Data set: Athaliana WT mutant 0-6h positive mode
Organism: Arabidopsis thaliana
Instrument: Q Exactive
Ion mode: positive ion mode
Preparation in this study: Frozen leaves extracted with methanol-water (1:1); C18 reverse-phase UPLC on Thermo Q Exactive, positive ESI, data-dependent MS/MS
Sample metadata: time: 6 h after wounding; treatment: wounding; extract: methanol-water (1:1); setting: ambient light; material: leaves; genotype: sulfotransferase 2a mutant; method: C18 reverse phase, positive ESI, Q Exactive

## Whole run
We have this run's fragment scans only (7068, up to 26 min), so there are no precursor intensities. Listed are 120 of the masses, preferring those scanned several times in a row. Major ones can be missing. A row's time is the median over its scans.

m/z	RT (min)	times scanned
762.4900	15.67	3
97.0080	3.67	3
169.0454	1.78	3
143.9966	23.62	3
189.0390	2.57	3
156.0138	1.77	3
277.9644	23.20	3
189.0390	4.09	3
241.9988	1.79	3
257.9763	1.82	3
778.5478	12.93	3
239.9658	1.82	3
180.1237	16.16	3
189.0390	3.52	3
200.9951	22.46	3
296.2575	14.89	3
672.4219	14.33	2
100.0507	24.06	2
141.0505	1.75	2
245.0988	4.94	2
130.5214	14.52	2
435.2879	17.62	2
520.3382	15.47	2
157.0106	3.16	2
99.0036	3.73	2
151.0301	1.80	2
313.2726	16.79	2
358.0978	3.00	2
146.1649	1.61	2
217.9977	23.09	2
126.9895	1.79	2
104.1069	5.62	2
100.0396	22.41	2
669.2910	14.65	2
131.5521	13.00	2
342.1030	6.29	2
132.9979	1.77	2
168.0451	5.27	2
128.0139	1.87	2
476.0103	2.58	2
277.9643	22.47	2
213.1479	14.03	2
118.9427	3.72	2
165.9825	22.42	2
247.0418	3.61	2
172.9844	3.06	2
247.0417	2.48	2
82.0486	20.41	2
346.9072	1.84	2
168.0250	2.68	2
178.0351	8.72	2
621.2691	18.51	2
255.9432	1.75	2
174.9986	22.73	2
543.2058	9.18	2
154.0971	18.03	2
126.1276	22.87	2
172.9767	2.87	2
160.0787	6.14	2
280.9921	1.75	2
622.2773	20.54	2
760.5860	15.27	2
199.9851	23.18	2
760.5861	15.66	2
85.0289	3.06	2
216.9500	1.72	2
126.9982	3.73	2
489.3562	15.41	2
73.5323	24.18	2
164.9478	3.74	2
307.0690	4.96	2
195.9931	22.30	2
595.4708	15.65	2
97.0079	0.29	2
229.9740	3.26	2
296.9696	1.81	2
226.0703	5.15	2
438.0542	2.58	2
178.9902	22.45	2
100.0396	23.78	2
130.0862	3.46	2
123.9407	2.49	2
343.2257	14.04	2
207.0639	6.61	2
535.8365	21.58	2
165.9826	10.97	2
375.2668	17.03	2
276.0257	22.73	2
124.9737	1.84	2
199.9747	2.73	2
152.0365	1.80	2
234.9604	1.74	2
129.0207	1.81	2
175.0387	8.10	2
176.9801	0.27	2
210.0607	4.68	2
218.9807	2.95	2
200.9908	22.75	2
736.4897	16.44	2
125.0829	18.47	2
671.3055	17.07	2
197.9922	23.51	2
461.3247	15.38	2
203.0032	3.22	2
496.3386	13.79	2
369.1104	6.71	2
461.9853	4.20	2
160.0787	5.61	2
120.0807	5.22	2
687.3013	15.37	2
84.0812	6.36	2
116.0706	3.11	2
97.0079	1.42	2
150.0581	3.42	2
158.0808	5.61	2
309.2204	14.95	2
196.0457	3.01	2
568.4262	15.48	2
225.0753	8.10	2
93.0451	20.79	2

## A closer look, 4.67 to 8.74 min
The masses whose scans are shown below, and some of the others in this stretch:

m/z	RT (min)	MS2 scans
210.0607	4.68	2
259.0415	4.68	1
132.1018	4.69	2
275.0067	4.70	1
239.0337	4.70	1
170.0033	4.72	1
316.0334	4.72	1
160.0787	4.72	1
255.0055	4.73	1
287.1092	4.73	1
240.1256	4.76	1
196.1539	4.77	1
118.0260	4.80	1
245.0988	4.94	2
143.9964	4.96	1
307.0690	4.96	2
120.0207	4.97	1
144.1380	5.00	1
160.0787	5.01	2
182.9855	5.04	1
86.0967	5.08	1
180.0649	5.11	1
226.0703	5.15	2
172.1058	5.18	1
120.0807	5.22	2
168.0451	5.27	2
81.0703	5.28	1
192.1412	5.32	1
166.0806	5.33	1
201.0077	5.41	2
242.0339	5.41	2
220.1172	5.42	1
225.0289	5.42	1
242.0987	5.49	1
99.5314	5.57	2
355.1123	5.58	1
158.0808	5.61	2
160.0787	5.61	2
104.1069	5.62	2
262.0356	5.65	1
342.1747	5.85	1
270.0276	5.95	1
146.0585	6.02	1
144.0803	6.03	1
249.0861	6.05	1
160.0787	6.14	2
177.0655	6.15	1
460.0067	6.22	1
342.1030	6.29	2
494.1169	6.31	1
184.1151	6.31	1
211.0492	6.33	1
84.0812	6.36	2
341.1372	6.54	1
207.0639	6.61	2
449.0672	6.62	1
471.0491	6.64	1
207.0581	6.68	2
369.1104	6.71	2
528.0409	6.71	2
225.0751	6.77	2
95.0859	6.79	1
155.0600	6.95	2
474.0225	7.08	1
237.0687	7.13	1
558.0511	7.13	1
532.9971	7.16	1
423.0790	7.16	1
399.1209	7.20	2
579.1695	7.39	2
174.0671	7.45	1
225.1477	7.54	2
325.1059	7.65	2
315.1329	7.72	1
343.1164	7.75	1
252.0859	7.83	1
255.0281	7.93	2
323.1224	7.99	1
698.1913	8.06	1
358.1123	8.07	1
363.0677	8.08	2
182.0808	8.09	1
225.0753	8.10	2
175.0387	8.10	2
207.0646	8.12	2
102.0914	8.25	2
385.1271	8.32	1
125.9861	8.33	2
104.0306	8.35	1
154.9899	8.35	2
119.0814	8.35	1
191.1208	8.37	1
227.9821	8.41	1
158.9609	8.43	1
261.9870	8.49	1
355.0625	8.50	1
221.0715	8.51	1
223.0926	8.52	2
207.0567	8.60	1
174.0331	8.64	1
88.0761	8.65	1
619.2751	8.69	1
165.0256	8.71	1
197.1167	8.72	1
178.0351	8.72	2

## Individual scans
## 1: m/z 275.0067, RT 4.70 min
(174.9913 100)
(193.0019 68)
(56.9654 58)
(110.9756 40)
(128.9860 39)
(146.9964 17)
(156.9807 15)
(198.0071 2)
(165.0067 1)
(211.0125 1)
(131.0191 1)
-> Probably not a sample metabolite as such: calcium adduct ion, CaC8H11O8+. (p = 0.86)

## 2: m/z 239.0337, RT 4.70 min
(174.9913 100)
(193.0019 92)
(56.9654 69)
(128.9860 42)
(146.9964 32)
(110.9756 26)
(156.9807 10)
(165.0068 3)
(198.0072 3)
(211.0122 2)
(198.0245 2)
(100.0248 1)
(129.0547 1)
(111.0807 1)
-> Probably not a sample metabolite as such: calcium adduct ion, CaC8H11N2O4+. (p = 0.84)

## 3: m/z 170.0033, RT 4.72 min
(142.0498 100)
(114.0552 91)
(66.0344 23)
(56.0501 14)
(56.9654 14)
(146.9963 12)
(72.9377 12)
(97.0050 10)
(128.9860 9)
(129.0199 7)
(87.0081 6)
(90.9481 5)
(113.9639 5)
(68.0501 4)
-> Fragments with one fitting formula: 66.0344 C4H4N+.

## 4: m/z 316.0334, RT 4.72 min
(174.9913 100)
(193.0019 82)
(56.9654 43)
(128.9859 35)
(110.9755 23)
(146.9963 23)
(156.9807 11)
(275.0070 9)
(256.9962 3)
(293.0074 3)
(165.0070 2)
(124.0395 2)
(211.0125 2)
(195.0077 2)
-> Probably not a sample metabolite as such: calcium adduct ion, CaC10H14NO8+. (p = 0.78)

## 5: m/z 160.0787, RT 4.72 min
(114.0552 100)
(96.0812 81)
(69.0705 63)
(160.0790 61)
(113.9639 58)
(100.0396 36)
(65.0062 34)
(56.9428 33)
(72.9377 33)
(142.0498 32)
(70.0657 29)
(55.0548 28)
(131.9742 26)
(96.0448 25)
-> Ion formula C7H14NOS+; adduct and structure open.

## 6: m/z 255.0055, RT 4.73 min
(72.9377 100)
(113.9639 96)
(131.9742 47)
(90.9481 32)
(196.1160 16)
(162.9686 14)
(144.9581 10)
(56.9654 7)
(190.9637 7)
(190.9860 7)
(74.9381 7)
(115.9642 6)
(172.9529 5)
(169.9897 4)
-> Reads as inorganic or metal-containing ion. (p = 0.80)

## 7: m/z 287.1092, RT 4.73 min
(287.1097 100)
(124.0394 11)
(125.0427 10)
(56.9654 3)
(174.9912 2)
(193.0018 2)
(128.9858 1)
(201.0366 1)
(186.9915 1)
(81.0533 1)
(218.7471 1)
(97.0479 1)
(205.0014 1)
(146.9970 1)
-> Not annotated.

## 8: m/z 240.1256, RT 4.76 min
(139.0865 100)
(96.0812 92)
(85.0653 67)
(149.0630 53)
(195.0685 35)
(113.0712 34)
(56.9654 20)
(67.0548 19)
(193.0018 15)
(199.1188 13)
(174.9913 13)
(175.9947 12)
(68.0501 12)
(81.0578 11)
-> Ion formula probably C9H22NO4S+. This spectrum alone may not be enough to confirm it. (p = 0.51).
Annotated peaks: 195.0685: C7H15O4S+ (loss of C2H7N); 149.0630: C6H13O2S+ (loss of C3H9NO2); 96.0812: C6H10N+; 85.0653: C5H9O+; 68.0501: C4H6N+; 67.0548: C5H7+

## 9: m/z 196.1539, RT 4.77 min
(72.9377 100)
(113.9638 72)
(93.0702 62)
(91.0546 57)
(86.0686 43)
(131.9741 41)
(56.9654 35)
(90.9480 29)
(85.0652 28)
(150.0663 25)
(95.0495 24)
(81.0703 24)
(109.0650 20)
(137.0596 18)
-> Unknown.

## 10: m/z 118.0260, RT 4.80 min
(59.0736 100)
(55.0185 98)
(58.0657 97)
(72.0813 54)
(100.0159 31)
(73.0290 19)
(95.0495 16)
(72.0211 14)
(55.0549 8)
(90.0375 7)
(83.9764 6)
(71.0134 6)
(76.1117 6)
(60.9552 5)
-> Precursor loses H2O to 100.0159, CH2O2 to 72.0211. Fragments with one fitting formula: 73.0290 C3H5O2+, 71.0134 C3H3O2+, 55.0185 C3H3O+.

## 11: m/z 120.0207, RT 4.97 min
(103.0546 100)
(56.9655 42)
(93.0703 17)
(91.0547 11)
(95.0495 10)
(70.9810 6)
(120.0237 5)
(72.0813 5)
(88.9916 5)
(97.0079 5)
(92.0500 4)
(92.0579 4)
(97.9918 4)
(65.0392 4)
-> Not annotated.

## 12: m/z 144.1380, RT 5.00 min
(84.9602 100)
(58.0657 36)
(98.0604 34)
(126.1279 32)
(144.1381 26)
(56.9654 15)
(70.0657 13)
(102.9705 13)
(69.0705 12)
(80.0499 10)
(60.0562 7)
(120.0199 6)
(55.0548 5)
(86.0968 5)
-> C8H18NO+; most likely C8H17NO as [M+H]+. No structure assigned. Much of the strong signal is not assigned to this ion.

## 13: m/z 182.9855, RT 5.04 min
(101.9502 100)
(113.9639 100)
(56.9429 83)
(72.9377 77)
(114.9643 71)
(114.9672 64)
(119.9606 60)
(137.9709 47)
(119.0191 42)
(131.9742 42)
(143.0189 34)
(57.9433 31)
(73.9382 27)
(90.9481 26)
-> Reads as inorganic or metal-containing ion. (p = 0.80)

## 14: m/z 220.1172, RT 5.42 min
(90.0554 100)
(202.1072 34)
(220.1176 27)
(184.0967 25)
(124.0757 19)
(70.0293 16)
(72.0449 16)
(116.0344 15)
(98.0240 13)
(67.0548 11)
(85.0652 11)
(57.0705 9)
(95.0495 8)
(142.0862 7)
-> pantothenic acid, C9H17NO5, [M+H]+, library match (level 2). SMILES CC(C)(CO)C(O)C(=O)NCCC(=O)O A positional isomer or stereoisomer could give the same spectrum.
Annotated peaks: 220.1176: precursor; 202.1072: C9H16NO4+ (loss of H2O); 184.0967: C9H14NO3+ (loss of 2 H2O); 142.0862: C7H12NO2+ (loss of C2H6O3); 124.0757: C7H10NO+; 116.0344: C4H6NO3+ (piece *C(=O)NCCC(=O)O); 98.0240: C4H4NO2+; 95.0495: C6H7O+; 90.0554: C3H8NO2+; 85.0652: C5H9O+; 72.0449: C3H6NO+; 70.0293: C3H4NO+; 67.0548: C5H7+; 57.0705: C4H9+

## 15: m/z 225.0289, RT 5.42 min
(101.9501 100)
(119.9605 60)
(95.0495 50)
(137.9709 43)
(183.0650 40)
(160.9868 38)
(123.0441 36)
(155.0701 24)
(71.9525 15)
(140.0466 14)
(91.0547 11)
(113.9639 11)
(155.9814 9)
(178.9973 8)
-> Reads as inorganic or metal-containing ion. A better scan would help confirm this. (p = 0.78)

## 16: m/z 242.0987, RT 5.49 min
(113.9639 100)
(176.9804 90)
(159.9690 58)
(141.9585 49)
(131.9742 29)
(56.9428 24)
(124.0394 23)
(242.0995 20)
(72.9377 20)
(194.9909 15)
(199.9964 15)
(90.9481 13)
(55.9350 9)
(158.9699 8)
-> Elutes with scan 14, and the two masses fit one molecule, C9H17NO5, as [M+H]+ there and [M+Na]+ here. The ion is then C9H17NNaO5+.

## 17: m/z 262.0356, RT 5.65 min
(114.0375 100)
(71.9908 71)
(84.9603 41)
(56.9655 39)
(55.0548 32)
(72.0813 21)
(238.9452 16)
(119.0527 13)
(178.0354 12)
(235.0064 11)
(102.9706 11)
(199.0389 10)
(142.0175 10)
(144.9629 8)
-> Fragments with one fitting formula: 55.0548 C4H7+.

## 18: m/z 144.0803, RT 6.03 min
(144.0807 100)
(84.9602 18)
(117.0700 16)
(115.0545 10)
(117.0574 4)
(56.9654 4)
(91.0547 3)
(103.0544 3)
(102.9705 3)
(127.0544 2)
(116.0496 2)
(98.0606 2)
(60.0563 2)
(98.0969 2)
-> Ion formula C10H10N+; adduct and structure open. May be an in-source fragment. (p = 0.98).
Annotated peaks: 144.0807: precursor; 127.0544: C10H7+ (loss of NH3); 117.0700: C9H9+ (loss of HCN); 117.0574: C8H7N+•; 116.0496: C8H6N+ (loss of C2H4); 115.0545: C9H7+ (loss of CH3N); 103.0544: C8H7+ (loss of C2H3N); 91.0547: C7H7+ (loss of C3H3N)

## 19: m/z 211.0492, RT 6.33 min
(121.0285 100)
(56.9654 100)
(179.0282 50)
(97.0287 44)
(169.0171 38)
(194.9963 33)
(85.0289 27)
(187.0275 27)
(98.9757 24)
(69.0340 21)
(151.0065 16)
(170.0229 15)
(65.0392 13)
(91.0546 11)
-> Fragments with one fitting formula: 91.0546 C7H7+, 85.0289 C4H5O2+, 69.0340 C4H5O+, 65.0392 C5H5+.

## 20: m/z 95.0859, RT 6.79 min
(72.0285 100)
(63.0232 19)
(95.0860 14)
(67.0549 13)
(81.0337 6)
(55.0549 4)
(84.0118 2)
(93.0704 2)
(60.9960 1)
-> Ion formula probably C7H11+. May be an in-source fragment. Much of the strong signal is not assigned to this ion.

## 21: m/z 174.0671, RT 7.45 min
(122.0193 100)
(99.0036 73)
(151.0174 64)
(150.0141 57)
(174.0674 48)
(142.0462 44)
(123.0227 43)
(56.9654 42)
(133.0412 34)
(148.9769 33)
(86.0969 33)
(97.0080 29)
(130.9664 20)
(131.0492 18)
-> Fragments with one fitting formula: 86.0969 C5H12N+.

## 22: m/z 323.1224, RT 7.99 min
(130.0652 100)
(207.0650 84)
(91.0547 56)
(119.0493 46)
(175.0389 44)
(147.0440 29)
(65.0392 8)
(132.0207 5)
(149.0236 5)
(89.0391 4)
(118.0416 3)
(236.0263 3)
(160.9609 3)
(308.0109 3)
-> Fragments with one fitting formula: 130.0652 C9H8N+, 91.0547 C7H7+, 65.0392 C5H5+. Ranked ion formulas (unconfirmed): C15H19N2O6+, score 0.33.

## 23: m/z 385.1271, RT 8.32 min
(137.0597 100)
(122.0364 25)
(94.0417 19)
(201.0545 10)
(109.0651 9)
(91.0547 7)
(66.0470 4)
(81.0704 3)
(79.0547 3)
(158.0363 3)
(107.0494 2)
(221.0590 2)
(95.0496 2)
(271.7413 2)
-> Ion formula probably C21H21O7+. (p = 0.51).
Annotated peaks: 201.0545: C12H9O3+; 137.0597: C8H9O2+; 122.0364: C7H6O2+•; 109.0651: C7H9O+; 94.0417: C6H6O+•; 91.0547: C7H7+

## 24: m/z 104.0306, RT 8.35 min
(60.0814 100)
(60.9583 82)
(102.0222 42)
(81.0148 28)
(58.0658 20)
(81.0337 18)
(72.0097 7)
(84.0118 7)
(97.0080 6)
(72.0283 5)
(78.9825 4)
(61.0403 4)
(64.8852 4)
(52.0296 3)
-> No annotation.

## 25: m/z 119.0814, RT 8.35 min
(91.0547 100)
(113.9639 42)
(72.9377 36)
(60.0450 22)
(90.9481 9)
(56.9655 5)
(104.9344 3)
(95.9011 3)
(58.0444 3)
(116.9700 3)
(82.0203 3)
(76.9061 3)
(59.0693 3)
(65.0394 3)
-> Ion formula probably C4H11N2O2+. Much of the strong signal is not assigned to this ion.

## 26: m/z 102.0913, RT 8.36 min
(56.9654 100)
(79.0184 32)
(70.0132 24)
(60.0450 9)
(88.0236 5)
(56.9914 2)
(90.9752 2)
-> Ion formula probably C5H12NO+. This spectrum alone may not be enough to confirm it. Much of the strong signal is not assigned to this ion.

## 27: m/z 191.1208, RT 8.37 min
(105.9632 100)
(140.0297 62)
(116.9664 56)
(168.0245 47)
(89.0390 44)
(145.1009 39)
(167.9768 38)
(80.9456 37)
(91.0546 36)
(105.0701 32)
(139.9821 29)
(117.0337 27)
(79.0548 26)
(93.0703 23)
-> Ion formula probably C8H19N2OS+. Another ion of the same compound would help confirm this. Much of the strong signal is not assigned to this ion.

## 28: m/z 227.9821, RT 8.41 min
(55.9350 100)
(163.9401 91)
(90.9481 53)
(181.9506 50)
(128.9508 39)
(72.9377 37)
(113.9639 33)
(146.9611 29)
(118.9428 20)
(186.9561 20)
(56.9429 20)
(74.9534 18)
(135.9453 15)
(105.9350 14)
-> Reads as inorganic or metal-containing ion. (p = 0.80)

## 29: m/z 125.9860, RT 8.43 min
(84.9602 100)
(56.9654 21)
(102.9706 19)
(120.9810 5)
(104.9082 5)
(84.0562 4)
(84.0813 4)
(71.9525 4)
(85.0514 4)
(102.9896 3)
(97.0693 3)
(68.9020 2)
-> Probably not a sample metabolite as such: calcium adduct ion, CaC3H4NO2+. (p = 0.65)

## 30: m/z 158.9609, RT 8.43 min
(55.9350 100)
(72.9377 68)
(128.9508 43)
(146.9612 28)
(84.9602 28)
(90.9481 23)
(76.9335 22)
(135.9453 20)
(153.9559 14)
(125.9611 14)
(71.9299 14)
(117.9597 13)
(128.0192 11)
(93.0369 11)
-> Reads as inorganic or metal-containing ion. (p = 0.80)

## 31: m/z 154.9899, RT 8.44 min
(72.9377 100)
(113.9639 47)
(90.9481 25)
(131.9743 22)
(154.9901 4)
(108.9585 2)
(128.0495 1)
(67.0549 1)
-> Reads as inorganic or metal-containing ion. (p = 0.80)

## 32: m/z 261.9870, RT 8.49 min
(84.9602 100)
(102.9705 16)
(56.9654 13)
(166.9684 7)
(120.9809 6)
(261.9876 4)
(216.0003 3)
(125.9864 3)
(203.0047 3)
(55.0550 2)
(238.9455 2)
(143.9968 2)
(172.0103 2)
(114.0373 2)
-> Reads as inorganic or metal-containing ion. (p = 0.80)

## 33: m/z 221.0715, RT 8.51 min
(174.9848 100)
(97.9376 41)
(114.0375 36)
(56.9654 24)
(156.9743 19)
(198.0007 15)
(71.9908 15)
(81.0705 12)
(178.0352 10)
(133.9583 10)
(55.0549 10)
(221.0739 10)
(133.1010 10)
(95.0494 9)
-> Fragments with one fitting formula: 133.1010 C10H13+, 95.0494 C6H7O+, 81.0705 C6H9+, 55.0549 C4H7+.

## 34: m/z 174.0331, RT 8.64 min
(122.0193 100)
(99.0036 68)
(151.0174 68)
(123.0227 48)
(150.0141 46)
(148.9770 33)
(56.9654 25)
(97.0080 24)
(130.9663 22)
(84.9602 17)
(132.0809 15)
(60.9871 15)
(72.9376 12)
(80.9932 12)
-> Probably not a sample metabolite as such: iron adduct ion, FeC6H14O2+. (p = 0.97)

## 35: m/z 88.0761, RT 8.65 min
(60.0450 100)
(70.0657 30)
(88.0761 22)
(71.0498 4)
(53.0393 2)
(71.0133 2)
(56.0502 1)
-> C4H10NO+; most likely C4H9NO as [M+H]+. No structure assigned. (p = 0.90).
Chance of each structure for C4H9NO [M+H]+: N-ethylacetamide, CCNC(C)=O (0.40); 3-methylazetidin-2-ol, CC1CNC1O (0.06); 1-methylazetidin-2-ol, CN1CCC1O (0.06); 2-methylazetidin-2-ol, CC1(O)CCN1 (0.04); something else (0.44)
Annotated peaks: 88.0761: precursor; 71.0498: C4H7O+ (loss of NH3); 70.0657: C4H8N+ (loss of H2O); 60.0450: C2H6NO+ (loss of C2H4)

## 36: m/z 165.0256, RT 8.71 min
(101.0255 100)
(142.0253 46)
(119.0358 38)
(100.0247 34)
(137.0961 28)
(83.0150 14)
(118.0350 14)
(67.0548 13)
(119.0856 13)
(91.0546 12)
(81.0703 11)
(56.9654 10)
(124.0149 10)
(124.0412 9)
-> Fragments with one fitting formula: 91.0546 C7H7+.

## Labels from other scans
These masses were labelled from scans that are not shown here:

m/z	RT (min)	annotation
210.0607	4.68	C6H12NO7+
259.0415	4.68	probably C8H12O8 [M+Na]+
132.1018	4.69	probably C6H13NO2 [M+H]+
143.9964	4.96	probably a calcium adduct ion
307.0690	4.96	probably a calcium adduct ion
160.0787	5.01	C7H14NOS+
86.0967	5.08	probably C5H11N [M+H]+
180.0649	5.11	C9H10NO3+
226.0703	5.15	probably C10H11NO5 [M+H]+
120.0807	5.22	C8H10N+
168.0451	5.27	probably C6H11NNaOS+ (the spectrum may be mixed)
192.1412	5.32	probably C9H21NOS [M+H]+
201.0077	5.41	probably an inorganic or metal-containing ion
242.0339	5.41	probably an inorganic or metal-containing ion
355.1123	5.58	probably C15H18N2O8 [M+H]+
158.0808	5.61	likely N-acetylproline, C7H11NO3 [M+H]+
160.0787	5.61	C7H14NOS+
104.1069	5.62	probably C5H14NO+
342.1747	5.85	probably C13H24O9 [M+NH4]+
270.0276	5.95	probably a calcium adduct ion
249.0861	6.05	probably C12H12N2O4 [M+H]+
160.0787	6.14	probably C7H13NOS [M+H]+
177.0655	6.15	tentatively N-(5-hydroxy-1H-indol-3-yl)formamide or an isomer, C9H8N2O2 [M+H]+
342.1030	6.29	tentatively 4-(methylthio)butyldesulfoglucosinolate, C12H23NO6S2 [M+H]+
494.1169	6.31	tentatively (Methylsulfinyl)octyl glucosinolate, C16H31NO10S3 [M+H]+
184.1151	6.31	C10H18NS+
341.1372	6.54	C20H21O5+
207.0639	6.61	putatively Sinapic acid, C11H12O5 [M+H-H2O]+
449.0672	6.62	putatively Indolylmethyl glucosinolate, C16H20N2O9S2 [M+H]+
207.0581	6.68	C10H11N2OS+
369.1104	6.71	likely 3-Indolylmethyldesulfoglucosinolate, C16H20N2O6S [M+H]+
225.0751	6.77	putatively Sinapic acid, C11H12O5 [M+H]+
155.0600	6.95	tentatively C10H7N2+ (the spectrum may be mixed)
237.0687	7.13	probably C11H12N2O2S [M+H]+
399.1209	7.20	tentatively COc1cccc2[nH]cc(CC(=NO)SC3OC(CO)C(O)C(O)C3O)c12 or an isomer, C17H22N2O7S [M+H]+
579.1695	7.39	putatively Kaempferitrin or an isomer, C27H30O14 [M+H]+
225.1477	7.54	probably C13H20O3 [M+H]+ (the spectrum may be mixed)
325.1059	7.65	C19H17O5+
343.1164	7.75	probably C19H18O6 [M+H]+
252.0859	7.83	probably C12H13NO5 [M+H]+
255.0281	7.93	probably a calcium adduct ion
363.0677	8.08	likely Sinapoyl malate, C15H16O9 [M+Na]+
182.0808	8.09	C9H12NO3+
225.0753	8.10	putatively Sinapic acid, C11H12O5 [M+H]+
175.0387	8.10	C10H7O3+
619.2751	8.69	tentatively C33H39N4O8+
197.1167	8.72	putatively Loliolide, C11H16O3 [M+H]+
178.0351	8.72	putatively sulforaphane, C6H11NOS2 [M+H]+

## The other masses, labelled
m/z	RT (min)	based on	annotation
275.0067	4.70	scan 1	probably a calcium adduct ion
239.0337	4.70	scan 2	probably a calcium adduct ion
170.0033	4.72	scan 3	no label
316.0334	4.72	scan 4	probably a calcium adduct ion
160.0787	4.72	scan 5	probably C7H14NOS+
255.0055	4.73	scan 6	probably an inorganic or metal-containing ion
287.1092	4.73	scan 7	no label
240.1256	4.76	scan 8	tentatively C9H22NO4S+
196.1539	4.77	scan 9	no label
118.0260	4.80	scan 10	no label
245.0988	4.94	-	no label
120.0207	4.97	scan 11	no label
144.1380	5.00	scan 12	probably C8H17NO [M+H]+ (the spectrum may be mixed)
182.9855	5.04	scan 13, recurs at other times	probably an inorganic or metal-containing ion (perhaps background, or a peak's tail)
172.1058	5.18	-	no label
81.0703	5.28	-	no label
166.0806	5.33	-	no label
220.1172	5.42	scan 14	putatively pantothenic acid, C9H17NO5 [M+H]+
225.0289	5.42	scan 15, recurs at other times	probably an inorganic or metal-containing ion (perhaps background, or a peak's tail)
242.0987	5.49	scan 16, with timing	probably [M+Na]+ of the molecule that gives 220.1172 (putatively pantothenic acid)
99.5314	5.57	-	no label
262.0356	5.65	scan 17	no label
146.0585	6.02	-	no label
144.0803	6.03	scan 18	C10H10N+
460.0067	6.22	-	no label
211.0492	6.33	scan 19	no label
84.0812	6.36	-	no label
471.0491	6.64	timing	probably [M+Na]+ of the molecule that gives 449.0672 (putatively Indolylmethyl glucosinolate)
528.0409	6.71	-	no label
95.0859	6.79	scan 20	tentatively C7H11+ (the spectrum may be mixed)
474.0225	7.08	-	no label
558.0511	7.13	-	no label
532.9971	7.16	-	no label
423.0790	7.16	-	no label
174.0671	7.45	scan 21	no label
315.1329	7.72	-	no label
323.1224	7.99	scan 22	no label
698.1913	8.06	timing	probably [2M+NH4]+ of the molecule that gives 363.0677 (likely Sinapoyl malate)
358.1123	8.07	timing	probably [M+NH4]+ of the molecule that gives 363.0677 (likely Sinapoyl malate)
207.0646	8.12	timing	probably [M+H-H2O]+ of the molecule that gives 225.0753 (putatively Sinapic acid)
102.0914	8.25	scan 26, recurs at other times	tentatively C5H12NO+ (the spectrum may be mixed) (perhaps background, or a peak's tail)
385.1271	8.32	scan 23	tentatively C21H21O7+
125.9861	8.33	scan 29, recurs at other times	probably a calcium adduct ion (perhaps background, or a peak's tail)
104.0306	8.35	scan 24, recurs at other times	no label (perhaps background, or a peak's tail)
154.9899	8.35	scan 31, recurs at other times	probably an inorganic or metal-containing ion (perhaps background, or a peak's tail)
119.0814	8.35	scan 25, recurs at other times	tentatively C4H11N2O2+ (the spectrum may be mixed) (perhaps background, or a peak's tail)
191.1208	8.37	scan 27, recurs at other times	tentatively C8H19N2OS+ (the spectrum may be mixed) (perhaps background, or a peak's tail)
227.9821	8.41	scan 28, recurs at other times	probably an inorganic or metal-containing ion (perhaps background, or a peak's tail)
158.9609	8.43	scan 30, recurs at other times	probably an inorganic or metal-containing ion (perhaps background, or a peak's tail)
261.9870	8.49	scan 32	probably an inorganic or metal-containing ion
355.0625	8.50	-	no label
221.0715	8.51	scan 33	no label
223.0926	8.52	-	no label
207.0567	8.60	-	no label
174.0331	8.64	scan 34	probably an iron adduct ion
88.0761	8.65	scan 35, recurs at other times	probably C4H9NO [M+H]+ (perhaps background, or a peak's tail)
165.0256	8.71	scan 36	no label

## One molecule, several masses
- At 5.42 min, 2 masses probably come from one molecule, putatively pantothenic acid (C9H17NO5): 220.1172 [M+H]+ and 242.0987 [M+Na]+.
- At 6.62 min, 2 masses probably come from one molecule, putatively Indolylmethyl glucosinolate (C16H20N2O9S2): 449.0672 [M+H]+ and 471.0491 [M+Na]+.
- At 8.08 min, 3 masses probably come from one molecule, likely Sinapoyl malate (C15H16O9): 363.0677 [M+Na]+, 358.1123 [M+NH4]+ and 698.1913 [2M+NH4]+.
- At 8.10 min, 2 masses probably come from one molecule, putatively Sinapic acid (C11H12O5): 225.0753 [M+H]+ and 207.0646 [M+H-H2O]+.